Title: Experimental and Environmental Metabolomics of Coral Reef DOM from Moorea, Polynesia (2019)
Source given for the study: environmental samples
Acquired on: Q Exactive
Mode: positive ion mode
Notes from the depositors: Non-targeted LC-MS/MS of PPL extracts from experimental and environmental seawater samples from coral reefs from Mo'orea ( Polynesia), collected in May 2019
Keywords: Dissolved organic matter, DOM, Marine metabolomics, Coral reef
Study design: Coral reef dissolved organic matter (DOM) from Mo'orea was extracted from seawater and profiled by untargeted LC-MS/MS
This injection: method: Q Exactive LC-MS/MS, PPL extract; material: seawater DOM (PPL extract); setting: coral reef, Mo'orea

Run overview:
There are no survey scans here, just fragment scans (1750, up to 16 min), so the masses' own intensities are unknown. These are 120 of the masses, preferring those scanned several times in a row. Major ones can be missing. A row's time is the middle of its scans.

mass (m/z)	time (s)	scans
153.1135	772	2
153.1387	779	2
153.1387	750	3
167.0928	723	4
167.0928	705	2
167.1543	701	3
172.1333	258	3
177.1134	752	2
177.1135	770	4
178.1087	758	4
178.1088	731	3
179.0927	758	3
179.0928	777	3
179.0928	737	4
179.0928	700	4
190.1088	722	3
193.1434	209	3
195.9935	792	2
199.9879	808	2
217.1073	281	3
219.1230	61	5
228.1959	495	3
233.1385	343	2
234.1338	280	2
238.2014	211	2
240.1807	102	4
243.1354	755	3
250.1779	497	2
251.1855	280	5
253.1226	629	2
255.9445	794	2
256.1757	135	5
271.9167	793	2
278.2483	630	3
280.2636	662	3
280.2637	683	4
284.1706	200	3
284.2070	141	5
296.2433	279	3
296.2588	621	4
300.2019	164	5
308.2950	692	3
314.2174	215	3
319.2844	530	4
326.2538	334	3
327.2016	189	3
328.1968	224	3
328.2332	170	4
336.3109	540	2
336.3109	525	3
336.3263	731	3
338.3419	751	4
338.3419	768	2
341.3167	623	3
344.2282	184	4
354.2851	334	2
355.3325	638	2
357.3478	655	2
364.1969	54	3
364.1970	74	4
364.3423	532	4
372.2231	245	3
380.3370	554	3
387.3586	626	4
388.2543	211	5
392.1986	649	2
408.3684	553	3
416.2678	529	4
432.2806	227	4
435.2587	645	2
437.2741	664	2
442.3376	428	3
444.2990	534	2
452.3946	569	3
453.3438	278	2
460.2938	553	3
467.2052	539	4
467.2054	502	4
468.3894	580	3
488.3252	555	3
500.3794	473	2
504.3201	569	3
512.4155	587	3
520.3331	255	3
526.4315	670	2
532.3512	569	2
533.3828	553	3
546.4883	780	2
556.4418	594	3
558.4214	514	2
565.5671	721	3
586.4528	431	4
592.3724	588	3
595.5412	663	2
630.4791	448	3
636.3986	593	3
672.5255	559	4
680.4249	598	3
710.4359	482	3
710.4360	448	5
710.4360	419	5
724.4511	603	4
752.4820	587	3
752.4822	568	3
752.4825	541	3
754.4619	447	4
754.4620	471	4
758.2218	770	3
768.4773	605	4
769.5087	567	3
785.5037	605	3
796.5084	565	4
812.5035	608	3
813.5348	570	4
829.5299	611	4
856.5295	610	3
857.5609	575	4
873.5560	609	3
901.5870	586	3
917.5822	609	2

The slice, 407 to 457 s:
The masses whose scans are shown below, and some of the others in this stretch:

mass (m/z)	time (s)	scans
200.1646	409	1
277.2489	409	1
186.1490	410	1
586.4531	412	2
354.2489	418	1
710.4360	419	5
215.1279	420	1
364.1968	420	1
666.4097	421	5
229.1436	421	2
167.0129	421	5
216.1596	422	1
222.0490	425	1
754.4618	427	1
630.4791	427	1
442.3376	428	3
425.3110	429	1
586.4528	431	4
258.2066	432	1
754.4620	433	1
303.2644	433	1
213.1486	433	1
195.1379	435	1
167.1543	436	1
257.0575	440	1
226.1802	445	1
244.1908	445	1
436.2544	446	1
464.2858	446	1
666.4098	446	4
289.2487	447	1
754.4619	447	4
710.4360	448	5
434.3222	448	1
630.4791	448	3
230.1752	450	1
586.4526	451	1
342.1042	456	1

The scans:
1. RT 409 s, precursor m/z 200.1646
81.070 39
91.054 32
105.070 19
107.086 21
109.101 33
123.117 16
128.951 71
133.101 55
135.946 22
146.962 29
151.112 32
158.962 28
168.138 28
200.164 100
Precursor loses CH4O to 168.138, C3H9NO2 to 109.101. Likely formula C11H21NO2 ([M+H]+, ion C11H22NO2+). Confidence 0.88.

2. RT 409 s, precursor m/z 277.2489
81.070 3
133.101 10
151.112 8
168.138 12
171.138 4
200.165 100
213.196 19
Tentative formulas, best first: C14H33N2O3+, score 0.71. The first would be C14H32N2O3 as [M+H]+.

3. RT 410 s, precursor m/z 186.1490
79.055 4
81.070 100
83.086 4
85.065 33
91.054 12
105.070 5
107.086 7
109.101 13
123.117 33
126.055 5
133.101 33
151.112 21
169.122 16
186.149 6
Ion formula C10H20NO2+; adduct and structure open. Confidence 1.00.

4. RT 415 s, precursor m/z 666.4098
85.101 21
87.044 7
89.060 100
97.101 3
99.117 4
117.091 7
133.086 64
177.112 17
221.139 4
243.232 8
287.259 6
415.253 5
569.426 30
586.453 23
Precursor loses SO3 to 586.453. Likely formula C29H60O13S ([M+NH4]+, ion C29H64NO13S+). Confidence 0.80. Class: Organic sulfuric acids and derivatives.
Structure candidates for C29H60O13S [M+NH4]+, most likely first:
- CCCCCCCCCCCOCCOCCOCCOCCOCCOCCOCCOCCOCCOS(=O)(=O)O (in silico), p=15%
- not listed, p=85%

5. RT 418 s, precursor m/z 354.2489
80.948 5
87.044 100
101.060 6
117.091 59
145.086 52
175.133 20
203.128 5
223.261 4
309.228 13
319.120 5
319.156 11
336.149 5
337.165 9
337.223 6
Likely formula C16H32O7 ([M+NH4]+, ion C16H36NO7+). Confidence 0.94.
Structure candidates for C16H32O7 [M+NH4]+, most likely first:
- CC(O)COC(C)COC(C)COC(C)COC(C)COC=O (in silico), p=14%
- not listed, p=86%

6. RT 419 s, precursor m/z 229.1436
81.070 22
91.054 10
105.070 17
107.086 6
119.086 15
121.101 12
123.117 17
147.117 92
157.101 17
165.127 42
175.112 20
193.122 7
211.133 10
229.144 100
Tentative: FA 12:2;O2 (C12H20O4, [M+H]+).

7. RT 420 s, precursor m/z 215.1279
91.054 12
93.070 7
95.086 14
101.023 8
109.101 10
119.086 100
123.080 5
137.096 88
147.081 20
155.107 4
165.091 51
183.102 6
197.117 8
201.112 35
Likely formula C11H18O4 ([M+H]+, ion C11H19O4+). Confidence 0.99.
Structure candidates for C11H18O4 [M+H]+, most likely first:
- 3-cyclohexyl-4-methoxy-4-oxobutanoic acid, COC(=O)C(CC(=O)O)C1CCCCC1, p=8%
- 2-(cyclohexylmethyl)-3-methoxy-3-oxopropanoic acid, COC(=O)C(CC1CCCCC1)C(=O)O, p=4%
- not listed, p=88%

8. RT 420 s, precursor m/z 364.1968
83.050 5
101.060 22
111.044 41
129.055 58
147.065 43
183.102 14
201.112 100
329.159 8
Tentatively 6-[4-(5-carboxypentanoyloxy)butoxy]-6-oxohexanoic acid, O=C(O)CCCCC(=O)OCCCCOC(=O)CCCCC(=O)O or a related isomer (C16H26O8, [M+NH4]+). Confidence 0.51.
Structure candidates for C16H26O8 [M+NH4]+, most likely first:
- 6-[4-(5-carboxypentanoyloxy)butoxy]-6-oxohexanoic acid, O=C(O)CCCCC(=O)OCCCCOC(=O)CCCCC(=O)O, p=41%
- 6-[3-(5-carboxypentanoyloxy)butoxy]-6-oxohexanoic acid, CC(CCOC(=O)CCCCC(=O)O)OC(=O)CCCCC(=O)O, p=15%
- not listed, p=44%

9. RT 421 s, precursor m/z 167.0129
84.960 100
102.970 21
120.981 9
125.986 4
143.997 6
Reads as inorganic or metal-containing ion. Confidence 0.80.

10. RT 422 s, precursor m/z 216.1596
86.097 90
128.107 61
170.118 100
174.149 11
[M+H]+ of C11H21NO3: Ethyl 3-(N-butylacetamido)propionate, CCCCN(CCC(=O)OCC)C(C)=O. Confidence 0.96. Class: Carboxylic acids and derivatives.
Structure candidates for C11H21NO3 [M+H]+, most likely first:
- Ethyl 3-(N-butylacetamido)propionate, CCCCN(CCC(=O)OCC)C(C)=O, p=96%
- not listed, p=4%

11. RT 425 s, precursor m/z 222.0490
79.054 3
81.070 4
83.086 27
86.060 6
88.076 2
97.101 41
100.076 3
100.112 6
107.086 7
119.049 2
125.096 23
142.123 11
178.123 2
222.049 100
[M+H]+ of C8H16BrNO; best candidate, uncertain: 8-bromooctanamide, NC(=O)CCCCCCCBr. Confidence 0.51.
Structure candidates for C8H16BrNO [M+H]+, most likely first:
- 8-bromooctanamide, NC(=O)CCCCCCCBr, p=51%
- not listed, p=49%

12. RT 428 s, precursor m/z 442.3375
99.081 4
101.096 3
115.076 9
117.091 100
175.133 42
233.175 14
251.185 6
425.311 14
Precursor loses NH3 to 425.311. Likely PPG (7), CC(O)COC(C)COC(C)COC(C)COC(C)COC(C)COC(C)CO (C21H44O8, [M+NH4]+). Confidence 0.76.
Structure candidates for C21H44O8 [M+NH4]+, most likely first:
- PPG (7), CC(O)COC(C)COC(C)COC(C)COC(C)COC(C)COC(C)CO, p=76%
- CC(O)COCC(C)OCC(C)OCC(C)OCC(C)OCC(C)OCC(C)O, p=4%
- not listed, p=20%

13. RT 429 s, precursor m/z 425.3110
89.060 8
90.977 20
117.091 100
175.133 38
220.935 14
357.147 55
Elutes with scan 12, and together they fit one molecule, C21H44O8, as [M+NH4]+ there and [M+H]+ here. Likely PPG (7), CC(O)COC(C)COC(C)COC(C)COC(C)COC(C)COC(C)CO (C21H44O8, [M+H]+). Confidence 0.74.
Structure candidates for C21H44O8 [M+H]+, most likely first:
- PPG (7), CC(O)COC(C)COC(C)COC(C)COC(C)COC(C)COC(C)CO, p=74%
- CC(O)COCC(C)OCC(C)OCC(C)OCC(C)OCC(C)OCC(C)O, p=4%
- not listed, p=22%

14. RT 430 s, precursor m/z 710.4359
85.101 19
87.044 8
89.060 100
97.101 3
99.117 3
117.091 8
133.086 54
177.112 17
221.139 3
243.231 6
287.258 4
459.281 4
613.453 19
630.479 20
Precursor loses SO3 to 630.479. Small ions: 133.086 C6H13O3+, 117.091 C6H13O2+, 89.060 C4H9O2+, 87.044 C4H7O2+, 85.101 C6H13+.

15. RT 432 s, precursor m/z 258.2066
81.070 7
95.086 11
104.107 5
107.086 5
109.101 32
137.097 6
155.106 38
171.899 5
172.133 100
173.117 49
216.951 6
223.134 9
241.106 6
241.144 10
Ion formula C14H28NO3+; adduct and structure open. Confidence 0.99.

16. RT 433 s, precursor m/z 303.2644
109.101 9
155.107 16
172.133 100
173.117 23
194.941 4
Small ions: 173.117 C9H17O3+, 172.133 C9H18NO2+, 109.101 C8H13+. Tentative formulas, best first: C16H35N2O3+, score 0.87. The first would be C16H34N2O3 as [M+H]+.

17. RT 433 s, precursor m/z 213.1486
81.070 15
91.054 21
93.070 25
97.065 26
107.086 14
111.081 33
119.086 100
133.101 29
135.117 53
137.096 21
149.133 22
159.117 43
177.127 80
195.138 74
Likely formula C12H20O3 ([M+H]+, ion C12H21O3+). Confidence 0.88.

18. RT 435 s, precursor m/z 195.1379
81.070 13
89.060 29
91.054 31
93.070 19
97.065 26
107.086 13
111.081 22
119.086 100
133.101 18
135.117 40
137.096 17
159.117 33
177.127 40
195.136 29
Comes out with scan 17, and the two masses fit one molecule, C12H20O3, as [M+H]+ there and [M+H-H2O]+ here. That would make the ion C12H19O2+.

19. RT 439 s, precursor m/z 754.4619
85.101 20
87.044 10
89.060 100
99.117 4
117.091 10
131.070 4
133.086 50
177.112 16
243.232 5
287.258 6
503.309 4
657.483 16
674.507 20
Precursor loses SO3 to 674.507. Likely formula C33H68O15S ([M+NH4]+, ion C33H72NO15S+). Confidence 0.80.
Structure candidates for C33H68O15S [M+NH4]+, most likely first:
- CCCCCCCCCCCOCCOCCOCCOCCOCCOCCOCCOCCOCCOCCOCCOS(=O)(=O)O (in silico), p=16%
- not listed, p=84%

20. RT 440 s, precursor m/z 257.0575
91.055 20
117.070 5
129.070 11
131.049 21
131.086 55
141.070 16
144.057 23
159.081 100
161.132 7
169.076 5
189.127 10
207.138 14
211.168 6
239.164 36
Precursor loses H3PO4 to 159.081. Best ion formula, uncertain: C11H14O5P+. Confidence 0.61.

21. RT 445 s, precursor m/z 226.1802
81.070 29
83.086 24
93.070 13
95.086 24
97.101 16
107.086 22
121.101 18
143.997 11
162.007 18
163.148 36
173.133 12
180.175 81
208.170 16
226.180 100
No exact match. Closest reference: Brassylic acid, O=C(O)CCCCCCCCCCCC(=O)O ([M+H-H2O]+ 227.1642), shifted by -0.9840 (+HN -O). Ion formula C13H24NO2+. Treat the relationship as a lead only.

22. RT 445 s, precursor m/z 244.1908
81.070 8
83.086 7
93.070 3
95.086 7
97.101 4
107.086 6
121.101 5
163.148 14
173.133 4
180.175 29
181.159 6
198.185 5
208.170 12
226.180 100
Likely formula C13H25NO3 ([M+H]+, ion C13H26NO3+). Confidence 0.99.
Structure candidates for C13H25NO3 [M+H]+, most likely first:
- 13-amino-13-oxotridecanoic acid, NC(=O)CCCCCCCCCCCC(=O)O (in silico), p=21%
- not listed, p=79%

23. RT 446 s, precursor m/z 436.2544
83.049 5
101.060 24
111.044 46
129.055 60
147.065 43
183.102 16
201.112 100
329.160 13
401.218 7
[M+NH4]+ of C20H34O9; best candidate, uncertain: (AA-BD)2 linear, O=C(O)CCCCC(=O)OCCCCOC(=O)CCCCC(=O)OCCCCO. Confidence 0.63.
Structure candidates for C20H34O9 [M+NH4]+, most likely first:
- (AA-BD)2 linear, O=C(O)CCCCC(=O)OCCCCOC(=O)CCCCC(=O)OCCCCO, p=63%
- not listed, p=37%

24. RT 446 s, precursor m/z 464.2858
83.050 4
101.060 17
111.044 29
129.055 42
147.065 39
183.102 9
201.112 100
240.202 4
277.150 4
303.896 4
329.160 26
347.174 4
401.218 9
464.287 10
Likely formula C22H38O9 ([M+NH4]+, ion C22H42NO9+). Confidence 0.83.

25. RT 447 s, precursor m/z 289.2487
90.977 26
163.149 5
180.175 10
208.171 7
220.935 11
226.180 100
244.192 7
Best ion formula, uncertain: C15H33N2O3+. Confidence 0.61.

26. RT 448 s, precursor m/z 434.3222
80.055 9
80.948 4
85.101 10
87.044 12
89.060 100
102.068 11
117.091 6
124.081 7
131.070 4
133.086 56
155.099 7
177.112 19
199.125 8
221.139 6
Small ions: 133.086 C6H13O3+, 117.091 C6H13O2+, 89.060 C4H9O2+, 87.044 C4H7O2+, 85.101 C6H13+.

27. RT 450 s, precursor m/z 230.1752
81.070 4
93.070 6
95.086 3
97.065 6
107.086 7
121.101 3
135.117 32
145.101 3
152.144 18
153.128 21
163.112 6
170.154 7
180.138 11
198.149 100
Likely formula C12H23NO3 ([M+H]+, ion C12H24NO3+). Confidence 1.00.

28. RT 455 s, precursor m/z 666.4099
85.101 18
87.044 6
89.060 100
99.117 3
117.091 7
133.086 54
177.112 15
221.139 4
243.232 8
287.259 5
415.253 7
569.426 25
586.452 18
Likely formula C29H60O13S ([M+NH4]+, ion C29H64NO13S+). Confidence 0.80.
Structure candidates for C29H60O13S [M+NH4]+, most likely first:
- CCCCCCCCCCCOCCOCCOCCOCCOCCOCCOCCOCCOCCOS(=O)(=O)O (in silico), p=15%
- not listed, p=85%

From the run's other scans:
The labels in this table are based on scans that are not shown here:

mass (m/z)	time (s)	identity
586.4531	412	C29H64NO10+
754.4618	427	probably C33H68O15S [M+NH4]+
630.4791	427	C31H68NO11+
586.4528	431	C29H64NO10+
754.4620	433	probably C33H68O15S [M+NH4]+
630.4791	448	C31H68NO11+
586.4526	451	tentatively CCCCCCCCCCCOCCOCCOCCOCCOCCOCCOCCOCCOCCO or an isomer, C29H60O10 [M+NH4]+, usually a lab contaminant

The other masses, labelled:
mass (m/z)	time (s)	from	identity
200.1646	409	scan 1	probably C11H21NO2 [M+H]+
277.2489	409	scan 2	not assigned
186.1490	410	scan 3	C10H20NO2+
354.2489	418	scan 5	probably C16H32O7 [M+NH4]+
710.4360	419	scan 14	not assigned
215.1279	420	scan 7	probably C11H18O4 [M+H]+
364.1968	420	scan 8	tentatively 6-[4-(5-carboxypentanoyloxy)butoxy]-6-oxohexanoic acid or an isomer, C16H26O8 [M+NH4]+, usually a lab contaminant
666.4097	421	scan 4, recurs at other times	probably C29H60O13S [M+NH4]+ (perhaps background, or a peak's tail)
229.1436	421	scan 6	tentatively FA 12:2;O2 or an isomer, C12H20O4 [M+H]+
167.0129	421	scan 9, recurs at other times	probably an inorganic or metal-containing ion (perhaps background, or a peak's tail)
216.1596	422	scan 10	Ethyl 3-(N-butylacetamido)propionate, C11H21NO3 [M+H]+
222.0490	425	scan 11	tentatively 8-bromooctanamide, C8H16BrNO [M+H]+
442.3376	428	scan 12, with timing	probably [M+NH4]+ of the molecule that gives 425.3110 (likely PPG (7)), usually a lab contaminant
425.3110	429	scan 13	likely PPG (7), C21H44O8 [M+H]+, usually a lab contaminant
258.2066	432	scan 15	C14H28NO3+
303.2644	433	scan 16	not assigned
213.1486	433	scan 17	probably C12H20O3 [M+H]+
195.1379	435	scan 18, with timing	probably [M+H-H2O]+ of the molecule that gives 213.1486 (C12H20O3)
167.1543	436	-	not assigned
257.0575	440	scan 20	tentatively C11H14O5P+
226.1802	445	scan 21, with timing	probably [M+H-H2O]+ of the molecule that gives 244.1908 (C13H25NO3)
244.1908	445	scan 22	probably C13H25NO3 [M+H]+
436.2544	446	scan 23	tentatively (AA-BD)2 linear, C20H34O9 [M+NH4]+, usually a lab contaminant
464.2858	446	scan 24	probably C22H38O9 [M+NH4]+
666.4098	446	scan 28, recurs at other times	probably C29H60O13S [M+NH4]+ (perhaps background, or a peak's tail)
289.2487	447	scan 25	tentatively C15H33N2O3+
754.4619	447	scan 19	probably C33H68O15S [M+NH4]+
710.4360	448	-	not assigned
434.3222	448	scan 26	not assigned
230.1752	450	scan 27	probably C12H23NO3 [M+H]+
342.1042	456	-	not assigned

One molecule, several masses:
- At 429 s, 2 masses probably come from one molecule, likely PPG (7) (C21H44O8), usually a lab contaminant: 425.3110 [M+H]+ and 442.3376 [M+NH4]+.
- At 433 s, 2 masses probably come from one molecule, C12H20O3: 213.1486 [M+H]+ and 195.1379 [M+H-H2O]+.
- At 445 s, 2 masses probably come from one molecule, C13H25NO3: 244.1908 [M+H]+ and 226.1802 [M+H-H2O]+.